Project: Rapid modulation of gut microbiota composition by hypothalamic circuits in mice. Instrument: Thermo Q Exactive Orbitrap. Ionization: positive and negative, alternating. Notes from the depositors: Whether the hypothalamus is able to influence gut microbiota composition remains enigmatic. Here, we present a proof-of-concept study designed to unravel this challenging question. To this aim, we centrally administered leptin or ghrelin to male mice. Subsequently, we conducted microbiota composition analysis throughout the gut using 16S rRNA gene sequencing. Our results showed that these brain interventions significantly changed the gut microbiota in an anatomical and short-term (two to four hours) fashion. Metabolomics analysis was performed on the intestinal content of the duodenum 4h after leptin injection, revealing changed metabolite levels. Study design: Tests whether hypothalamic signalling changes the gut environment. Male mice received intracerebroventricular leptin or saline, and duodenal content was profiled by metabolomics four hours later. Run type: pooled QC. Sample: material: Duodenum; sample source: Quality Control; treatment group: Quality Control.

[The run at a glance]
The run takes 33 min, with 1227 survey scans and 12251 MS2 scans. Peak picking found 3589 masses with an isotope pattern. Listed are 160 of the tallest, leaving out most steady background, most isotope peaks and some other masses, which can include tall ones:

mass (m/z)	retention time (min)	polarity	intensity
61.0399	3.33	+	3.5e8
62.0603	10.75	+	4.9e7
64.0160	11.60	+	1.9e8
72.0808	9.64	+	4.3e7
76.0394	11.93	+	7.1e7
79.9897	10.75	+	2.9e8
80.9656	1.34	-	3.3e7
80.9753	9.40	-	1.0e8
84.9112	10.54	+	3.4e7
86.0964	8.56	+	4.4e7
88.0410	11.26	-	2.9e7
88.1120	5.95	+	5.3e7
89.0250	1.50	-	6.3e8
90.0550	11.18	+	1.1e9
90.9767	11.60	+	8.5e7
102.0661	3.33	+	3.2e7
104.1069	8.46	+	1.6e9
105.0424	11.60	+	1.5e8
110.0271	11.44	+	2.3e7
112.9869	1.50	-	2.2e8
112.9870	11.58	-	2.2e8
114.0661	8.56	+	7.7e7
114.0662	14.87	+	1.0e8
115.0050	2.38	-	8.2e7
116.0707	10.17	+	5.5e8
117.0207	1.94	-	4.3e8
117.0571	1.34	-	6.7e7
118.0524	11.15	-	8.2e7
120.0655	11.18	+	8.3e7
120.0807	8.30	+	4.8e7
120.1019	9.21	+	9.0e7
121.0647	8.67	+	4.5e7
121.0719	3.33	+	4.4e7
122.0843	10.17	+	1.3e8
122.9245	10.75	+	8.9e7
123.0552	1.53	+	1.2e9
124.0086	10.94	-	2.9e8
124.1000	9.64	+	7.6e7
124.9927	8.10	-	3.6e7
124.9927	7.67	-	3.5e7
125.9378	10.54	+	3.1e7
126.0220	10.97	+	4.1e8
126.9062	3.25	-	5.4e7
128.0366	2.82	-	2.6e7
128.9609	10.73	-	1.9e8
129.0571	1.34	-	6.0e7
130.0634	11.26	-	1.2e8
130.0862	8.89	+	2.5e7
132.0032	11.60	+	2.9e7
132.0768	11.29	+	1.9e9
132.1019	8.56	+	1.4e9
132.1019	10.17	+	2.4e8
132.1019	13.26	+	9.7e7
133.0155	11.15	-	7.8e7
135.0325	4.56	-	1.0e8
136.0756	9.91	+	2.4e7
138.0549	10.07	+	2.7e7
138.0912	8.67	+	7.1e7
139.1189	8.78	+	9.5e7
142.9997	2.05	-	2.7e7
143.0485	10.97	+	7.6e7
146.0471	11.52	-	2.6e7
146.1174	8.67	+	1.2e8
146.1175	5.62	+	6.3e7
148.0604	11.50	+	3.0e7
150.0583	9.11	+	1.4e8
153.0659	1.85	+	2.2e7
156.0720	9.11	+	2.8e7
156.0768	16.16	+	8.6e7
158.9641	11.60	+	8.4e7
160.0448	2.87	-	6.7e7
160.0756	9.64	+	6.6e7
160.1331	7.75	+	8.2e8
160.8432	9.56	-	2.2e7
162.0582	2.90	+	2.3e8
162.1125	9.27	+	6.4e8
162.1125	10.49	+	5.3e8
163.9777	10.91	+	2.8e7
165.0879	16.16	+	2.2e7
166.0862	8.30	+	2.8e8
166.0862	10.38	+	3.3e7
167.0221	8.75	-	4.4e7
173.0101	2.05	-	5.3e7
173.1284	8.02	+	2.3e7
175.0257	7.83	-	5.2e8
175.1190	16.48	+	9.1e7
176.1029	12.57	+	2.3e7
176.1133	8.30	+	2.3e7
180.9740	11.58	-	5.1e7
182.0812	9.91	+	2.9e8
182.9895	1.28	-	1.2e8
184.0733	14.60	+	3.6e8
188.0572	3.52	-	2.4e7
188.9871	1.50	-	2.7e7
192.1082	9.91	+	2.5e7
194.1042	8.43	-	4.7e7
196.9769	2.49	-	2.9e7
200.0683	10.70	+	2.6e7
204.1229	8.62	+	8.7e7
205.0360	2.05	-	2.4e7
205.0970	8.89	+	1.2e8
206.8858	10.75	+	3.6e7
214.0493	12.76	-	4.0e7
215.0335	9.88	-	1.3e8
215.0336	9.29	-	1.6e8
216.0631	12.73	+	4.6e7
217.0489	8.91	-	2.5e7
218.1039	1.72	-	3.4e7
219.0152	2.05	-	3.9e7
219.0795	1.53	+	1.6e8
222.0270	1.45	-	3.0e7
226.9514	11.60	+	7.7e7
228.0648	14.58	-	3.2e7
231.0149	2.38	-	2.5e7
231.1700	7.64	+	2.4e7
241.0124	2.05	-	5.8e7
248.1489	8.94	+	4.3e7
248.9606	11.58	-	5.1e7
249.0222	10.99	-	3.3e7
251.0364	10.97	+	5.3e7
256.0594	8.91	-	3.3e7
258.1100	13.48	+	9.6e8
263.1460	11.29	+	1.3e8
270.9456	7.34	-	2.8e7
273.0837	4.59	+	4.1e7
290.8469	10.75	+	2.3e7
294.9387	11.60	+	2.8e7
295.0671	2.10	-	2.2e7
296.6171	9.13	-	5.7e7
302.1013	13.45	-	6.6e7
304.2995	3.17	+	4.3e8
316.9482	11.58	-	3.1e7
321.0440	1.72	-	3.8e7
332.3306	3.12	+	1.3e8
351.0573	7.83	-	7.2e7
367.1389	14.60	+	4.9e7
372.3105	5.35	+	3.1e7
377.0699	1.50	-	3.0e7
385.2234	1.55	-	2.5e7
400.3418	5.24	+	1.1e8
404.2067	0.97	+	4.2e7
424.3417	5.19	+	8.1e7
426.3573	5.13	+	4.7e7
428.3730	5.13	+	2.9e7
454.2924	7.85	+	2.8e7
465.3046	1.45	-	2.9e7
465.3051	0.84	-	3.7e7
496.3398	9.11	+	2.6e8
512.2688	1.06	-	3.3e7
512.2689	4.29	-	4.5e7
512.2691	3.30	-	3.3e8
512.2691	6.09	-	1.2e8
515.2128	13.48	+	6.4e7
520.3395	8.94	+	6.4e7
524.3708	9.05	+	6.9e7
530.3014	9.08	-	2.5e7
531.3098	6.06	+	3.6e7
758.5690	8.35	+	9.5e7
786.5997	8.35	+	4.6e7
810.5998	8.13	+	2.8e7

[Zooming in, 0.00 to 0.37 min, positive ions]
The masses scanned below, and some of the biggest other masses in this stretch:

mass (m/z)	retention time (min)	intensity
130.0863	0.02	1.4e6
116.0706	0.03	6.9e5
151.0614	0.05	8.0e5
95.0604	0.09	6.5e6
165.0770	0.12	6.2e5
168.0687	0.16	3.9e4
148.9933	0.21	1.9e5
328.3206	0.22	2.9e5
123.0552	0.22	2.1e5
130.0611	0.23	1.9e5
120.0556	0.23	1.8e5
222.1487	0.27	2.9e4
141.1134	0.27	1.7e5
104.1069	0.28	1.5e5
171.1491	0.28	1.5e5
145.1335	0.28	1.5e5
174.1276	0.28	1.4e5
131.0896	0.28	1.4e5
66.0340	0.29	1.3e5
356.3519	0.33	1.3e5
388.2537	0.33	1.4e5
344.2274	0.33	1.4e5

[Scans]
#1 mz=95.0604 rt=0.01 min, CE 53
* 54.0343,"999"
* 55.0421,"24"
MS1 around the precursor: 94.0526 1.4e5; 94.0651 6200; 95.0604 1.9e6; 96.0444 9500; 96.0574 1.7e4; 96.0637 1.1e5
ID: Composition C5H7N2+; not identified further.
Assigned peaks: m/z 54.0343 C3H4N+ (loss of C2H3N)

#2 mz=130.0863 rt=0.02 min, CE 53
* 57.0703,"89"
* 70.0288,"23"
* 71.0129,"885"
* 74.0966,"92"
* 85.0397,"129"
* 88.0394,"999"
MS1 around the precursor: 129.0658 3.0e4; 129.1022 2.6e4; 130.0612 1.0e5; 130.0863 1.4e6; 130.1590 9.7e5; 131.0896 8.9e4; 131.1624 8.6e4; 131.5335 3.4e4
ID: C6H12NO2+; most likely C6H11NO2 as [M+H]+. No structure assigned.
Assigned peaks: m/z 88.0394 C3H6NO2+ (loss of C3H6); m/z 74.0966 C4H12N+ (loss of C2O2); m/z 71.0129 C3H3O2+ (loss of C3H9N); m/z 57.0703 C4H9+ (loss of C2H3NO2)
Ranked candidates for C6H11NO2 [M+H]+: CC(C)NC(=O)C=CO (in silico), p=9%; 3-propoxyprop-2-enamide, CCCOC=CC(N)=O, p=3%; 3-hydroxy-N-propylprop-2-enamide, CCCNC(=O)C=CO, p=3%; something else, p=85%

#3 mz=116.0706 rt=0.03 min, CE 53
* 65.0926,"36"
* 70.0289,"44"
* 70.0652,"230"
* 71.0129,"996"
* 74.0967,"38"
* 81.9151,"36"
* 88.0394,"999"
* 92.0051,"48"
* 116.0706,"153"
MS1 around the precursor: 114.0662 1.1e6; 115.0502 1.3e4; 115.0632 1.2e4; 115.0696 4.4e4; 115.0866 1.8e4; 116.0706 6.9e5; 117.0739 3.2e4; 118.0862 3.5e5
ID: C5H10NO2+; most likely C5H9NO2 as [M+H]+. No structure assigned.
Assigned peaks: m/z 116.0706 precursor; m/z 88.0394 C3H6NO2+ (loss of C2H4); m/z 71.0129 C3H3O2+ (loss of C2H7N); m/z 70.0652 C4H8N+ (loss of CH2O2); m/z 70.0289 C3H4NO+ (loss of C2H6O)

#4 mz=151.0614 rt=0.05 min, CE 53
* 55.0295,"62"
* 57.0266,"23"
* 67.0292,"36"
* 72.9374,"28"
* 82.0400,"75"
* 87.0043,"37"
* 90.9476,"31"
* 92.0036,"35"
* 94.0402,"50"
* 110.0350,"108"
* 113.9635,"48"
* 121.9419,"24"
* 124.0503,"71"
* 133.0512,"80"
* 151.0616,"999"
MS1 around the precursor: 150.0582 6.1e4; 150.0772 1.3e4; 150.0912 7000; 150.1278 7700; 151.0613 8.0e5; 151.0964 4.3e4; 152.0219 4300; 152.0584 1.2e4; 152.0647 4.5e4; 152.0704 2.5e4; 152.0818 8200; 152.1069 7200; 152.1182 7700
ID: Composition C6H7N4O+; not identified further. Class: Imidazopyrimidines.
Assigned peaks: m/z 151.0616 precursor; m/z 133.0512 C6H5N4+ (loss of H2O); m/z 124.0503 C5H6N3O+ (loss of HCN); m/z 110.0350 C4H4N3O+ (loss of C2H3N); m/z 94.0402 C4H4N3+ (loss of C2H3NO); m/z 82.0400 C3H4N3+ (loss of C3H3NO); m/z 67.0292 C3H3N2+ (loss of C3H4N2O); m/z 55.0295 C2H3N2+ (loss of C4H4N2O)

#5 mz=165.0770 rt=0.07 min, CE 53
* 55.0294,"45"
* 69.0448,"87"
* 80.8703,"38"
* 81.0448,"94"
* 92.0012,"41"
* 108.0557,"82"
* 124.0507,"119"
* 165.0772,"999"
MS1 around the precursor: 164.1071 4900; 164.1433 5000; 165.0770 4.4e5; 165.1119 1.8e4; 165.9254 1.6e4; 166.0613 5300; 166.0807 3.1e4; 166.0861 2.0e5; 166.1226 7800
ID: Composition C7H9N4O+; not identified further.
Assigned peaks: m/z 165.0772 precursor; m/z 124.0507 C5H6N3O+ (loss of C2H3N); m/z 108.0557 C5H6N3+ (loss of C2H3NO); m/z 92.0012 C4N2O+•; m/z 81.0448 C4H5N2+ (loss of C3H4N2O); m/z 69.0448 C3H5N2+ (loss of C4H4N2O); m/z 55.0294 C2H3N2+ (loss of C5H6N2O)

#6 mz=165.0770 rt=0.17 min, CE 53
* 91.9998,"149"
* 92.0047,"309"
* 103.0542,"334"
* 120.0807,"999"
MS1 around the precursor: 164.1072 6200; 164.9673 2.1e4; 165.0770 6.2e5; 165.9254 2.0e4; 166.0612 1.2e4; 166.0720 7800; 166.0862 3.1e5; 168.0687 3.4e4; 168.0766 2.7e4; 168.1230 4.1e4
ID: Composition C7H9N4O+; not identified further. This scan alone may not settle the call. Much of the strong signal is not assigned to this ion.

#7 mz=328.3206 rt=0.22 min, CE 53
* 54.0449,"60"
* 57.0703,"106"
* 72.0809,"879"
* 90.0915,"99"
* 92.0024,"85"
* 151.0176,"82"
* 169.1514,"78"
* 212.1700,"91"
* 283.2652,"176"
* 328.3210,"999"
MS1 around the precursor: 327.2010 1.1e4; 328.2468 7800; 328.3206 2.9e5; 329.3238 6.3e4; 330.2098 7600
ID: C20H42NO2+; most likely C20H41NO2 as [M+H]+. No structure assigned. Class: Fatty Acyls.
Assigned peaks: m/z 328.3210 precursor; m/z 90.0915 C4H12NO+; m/z 72.0809 C4H10N+; m/z 57.0703 C4H9+
Ranked candidates for C20H41NO2 [M+H]+: 2-(dimethylamino)ethyl hexadecanoate, CCCCCCCCCCCCCCCC(=O)OCCN(C)C, p=16%; 1-(dimethylamino)ethyl hexadecanoate, CCCCCCCCCCCCCCCC(=O)OC(C)N(C)C, p=9%; something else, p=75%

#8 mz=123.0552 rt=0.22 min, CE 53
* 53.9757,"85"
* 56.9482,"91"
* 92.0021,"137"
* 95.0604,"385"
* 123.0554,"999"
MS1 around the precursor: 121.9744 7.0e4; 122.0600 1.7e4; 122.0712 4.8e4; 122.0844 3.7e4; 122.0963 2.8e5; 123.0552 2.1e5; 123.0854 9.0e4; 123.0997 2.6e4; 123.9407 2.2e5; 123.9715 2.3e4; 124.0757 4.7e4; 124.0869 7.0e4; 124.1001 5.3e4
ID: Composition C6H7N2O+; not identified further.
Assigned peaks: m/z 123.0554 precursor; m/z 95.0604 C5H7N2+ (loss of CO)

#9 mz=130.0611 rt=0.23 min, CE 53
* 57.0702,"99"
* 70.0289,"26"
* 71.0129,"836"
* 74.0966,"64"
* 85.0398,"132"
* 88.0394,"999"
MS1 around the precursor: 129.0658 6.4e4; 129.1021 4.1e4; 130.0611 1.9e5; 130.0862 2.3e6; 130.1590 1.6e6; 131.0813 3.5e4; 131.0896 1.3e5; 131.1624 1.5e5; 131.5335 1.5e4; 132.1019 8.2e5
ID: C4H8N3O2+; most likely C4H7N3O2 as [M+H]+. No structure assigned.
Assigned peaks: m/z 88.0394 C3H6NO2+ (loss of CH2N2); m/z 85.0398 C3H5N2O+ (loss of CH3NO); m/z 71.0129 C3H3O2+ (loss of CH5N3)

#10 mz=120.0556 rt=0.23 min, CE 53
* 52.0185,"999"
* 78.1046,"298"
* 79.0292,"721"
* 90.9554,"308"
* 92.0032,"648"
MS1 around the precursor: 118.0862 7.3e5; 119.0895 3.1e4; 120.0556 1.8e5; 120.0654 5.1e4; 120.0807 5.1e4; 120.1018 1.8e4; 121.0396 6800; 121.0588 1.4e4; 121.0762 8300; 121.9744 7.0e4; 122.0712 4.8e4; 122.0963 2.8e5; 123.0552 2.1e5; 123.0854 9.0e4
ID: Composition C6H6N3+; not identified further.
Assigned peaks: m/z 79.0292 C4H3N2+ (loss of C2H3N); m/z 52.0185 C3H2N+ (loss of C3H4N2)

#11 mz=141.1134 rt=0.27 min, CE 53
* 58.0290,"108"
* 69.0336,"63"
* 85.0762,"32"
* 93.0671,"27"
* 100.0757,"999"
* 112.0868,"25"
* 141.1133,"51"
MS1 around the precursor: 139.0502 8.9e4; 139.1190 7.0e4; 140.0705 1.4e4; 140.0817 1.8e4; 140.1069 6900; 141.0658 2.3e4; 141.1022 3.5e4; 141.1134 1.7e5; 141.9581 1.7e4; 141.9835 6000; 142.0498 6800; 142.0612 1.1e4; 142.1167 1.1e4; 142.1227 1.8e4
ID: Tentative composition C6H13N4+.

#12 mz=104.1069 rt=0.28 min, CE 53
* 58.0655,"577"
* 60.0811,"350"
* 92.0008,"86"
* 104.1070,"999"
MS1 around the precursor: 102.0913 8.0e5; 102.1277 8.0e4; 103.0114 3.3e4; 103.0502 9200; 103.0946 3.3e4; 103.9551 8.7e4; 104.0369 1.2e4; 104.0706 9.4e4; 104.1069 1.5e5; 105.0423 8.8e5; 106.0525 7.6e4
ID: Composition C5H14NO+; not identified further.
Assigned peaks: m/z 104.1070 precursor; m/z 60.0811 C3H10N+ (loss of C2H4O); m/z 58.0655 C3H8N+ (loss of C2H6O)

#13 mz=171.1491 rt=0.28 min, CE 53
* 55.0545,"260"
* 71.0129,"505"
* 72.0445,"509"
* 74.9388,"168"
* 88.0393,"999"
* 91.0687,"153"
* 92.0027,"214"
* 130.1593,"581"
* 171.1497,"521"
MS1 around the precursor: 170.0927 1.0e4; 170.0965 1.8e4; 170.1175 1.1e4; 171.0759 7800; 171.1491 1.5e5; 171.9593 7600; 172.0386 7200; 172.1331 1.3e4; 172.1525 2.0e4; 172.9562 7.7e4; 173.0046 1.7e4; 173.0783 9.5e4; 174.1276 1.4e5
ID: Composition C9H19N2O+; not identified further. This scan alone may not settle the call. Much of the strong signal is not assigned to this ion.

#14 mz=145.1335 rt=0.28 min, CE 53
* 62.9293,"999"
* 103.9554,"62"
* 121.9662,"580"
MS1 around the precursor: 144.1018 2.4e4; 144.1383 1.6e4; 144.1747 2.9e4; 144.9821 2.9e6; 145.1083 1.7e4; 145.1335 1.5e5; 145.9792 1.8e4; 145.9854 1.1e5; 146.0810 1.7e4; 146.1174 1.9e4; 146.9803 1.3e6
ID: Composition C7H17N2O+; not identified further. Another ion of the same compound would help confirm this. Much of the strong signal is not assigned to this ion. The spectrum may be mixed.

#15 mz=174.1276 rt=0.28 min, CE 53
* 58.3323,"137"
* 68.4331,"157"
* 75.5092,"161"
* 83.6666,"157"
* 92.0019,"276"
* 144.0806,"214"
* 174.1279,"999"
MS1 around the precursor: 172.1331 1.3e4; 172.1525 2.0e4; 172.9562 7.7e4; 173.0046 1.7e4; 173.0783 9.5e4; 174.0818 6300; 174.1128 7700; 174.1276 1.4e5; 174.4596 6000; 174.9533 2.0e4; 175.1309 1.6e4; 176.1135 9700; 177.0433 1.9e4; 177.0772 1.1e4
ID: Composition C12H16N+; not identified further.

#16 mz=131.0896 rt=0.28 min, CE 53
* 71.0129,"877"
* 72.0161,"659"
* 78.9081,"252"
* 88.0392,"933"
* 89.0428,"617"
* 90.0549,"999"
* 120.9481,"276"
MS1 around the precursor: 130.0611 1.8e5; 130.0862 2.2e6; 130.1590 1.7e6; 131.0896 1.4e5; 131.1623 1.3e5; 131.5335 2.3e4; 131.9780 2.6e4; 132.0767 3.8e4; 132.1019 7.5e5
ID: C6H12NO2+; most likely C6H11NO2 as [M+H]+. No structure assigned. The selected precursor is its M+1 isotope peak. The spectrum may be mixed.

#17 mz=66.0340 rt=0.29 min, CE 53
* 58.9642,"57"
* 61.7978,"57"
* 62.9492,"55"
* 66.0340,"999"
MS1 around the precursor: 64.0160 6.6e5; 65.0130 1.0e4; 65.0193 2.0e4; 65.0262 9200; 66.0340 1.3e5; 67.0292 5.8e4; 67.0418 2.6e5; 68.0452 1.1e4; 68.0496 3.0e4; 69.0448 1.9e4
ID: Tentative composition C4H4N+. Another ion of the same compound would help confirm this.

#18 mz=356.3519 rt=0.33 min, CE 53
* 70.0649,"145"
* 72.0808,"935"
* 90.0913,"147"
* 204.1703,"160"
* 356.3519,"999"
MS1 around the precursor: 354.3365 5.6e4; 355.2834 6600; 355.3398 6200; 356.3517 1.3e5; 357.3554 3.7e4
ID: C22H46NO2+; most likely C22H45NO2 as [M+H]+. No structure assigned.
Assigned peaks: m/z 356.3519 precursor; m/z 90.0913 C4H12NO+; m/z 72.0808 C4H10N+; m/z 70.0649 C4H8N+
Ranked candidates for C22H45NO2 [M+H]+: 2-(dimethylamino)ethyl octadecanoate, CCCCCCCCCCCCCCCCCC(=O)OCCN(C)C, p=21%; something else, p=79%

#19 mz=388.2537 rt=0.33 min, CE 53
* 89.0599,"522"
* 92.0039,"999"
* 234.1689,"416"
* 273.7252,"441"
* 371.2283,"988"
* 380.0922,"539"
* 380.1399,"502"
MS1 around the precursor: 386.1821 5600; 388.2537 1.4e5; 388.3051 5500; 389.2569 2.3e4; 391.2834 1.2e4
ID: Tentative composition C16H38NO9+. This scan alone may not settle the call. Much of the strong signal is not assigned to this ion.

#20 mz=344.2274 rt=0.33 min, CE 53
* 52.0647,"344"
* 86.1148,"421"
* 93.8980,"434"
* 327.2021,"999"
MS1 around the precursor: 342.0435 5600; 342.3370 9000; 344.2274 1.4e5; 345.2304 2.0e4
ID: Composition C14H34NO8+; not identified further. This scan alone may not settle the call. Much of the strong signal is not assigned to this ion.

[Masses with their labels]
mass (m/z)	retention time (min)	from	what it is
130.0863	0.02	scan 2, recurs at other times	probably C6H11NO2 [M+H]+ (perhaps background, or a peak's tail)
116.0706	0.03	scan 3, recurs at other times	probably C5H9NO2 [M+H]+ (perhaps background, or a peak's tail)
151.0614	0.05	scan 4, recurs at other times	C6H7N4O+ (perhaps background, or a peak's tail)
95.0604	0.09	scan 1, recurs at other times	C5H7N2+ (perhaps background, or a peak's tail)
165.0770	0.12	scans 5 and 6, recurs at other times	C7H9N4O+ (perhaps background, or a peak's tail)
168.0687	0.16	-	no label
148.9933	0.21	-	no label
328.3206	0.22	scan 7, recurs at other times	probably C20H41NO2 [M+H]+ (perhaps background, or a peak's tail)
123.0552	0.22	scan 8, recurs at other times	C6H7N2O+ (perhaps background, or a peak's tail)
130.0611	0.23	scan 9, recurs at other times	probably C4H7N3O2 [M+H]+ (perhaps background, or a peak's tail)
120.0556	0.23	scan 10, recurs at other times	C6H6N3+ (perhaps background, or a peak's tail)
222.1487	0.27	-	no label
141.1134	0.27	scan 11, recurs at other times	tentatively C6H13N4+ (perhaps background, or a peak's tail)
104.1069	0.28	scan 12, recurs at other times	C5H14NO+ (perhaps background, or a peak's tail)
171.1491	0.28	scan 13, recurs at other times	probably C9H19N2O+ (the spectrum may be mixed) (perhaps background, or a peak's tail)
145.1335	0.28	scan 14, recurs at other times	probably C7H17N2O+ (the spectrum may be mixed) (perhaps background, or a peak's tail)
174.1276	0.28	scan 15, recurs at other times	probably C12H16N+ (perhaps background, or a peak's tail)
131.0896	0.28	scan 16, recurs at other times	perhaps an isotope peak of C6H12NO2+ (perhaps background, or a peak's tail)
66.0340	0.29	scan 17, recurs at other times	tentatively C4H4N+ (perhaps background, or a peak's tail)
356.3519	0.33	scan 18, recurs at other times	probably C22H45NO2 [M+H]+ (perhaps background, or a peak's tail)
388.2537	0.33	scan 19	tentatively C16H38NO9+ (the spectrum may be mixed)
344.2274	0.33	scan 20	probably C14H34NO8+ (the spectrum may be mixed)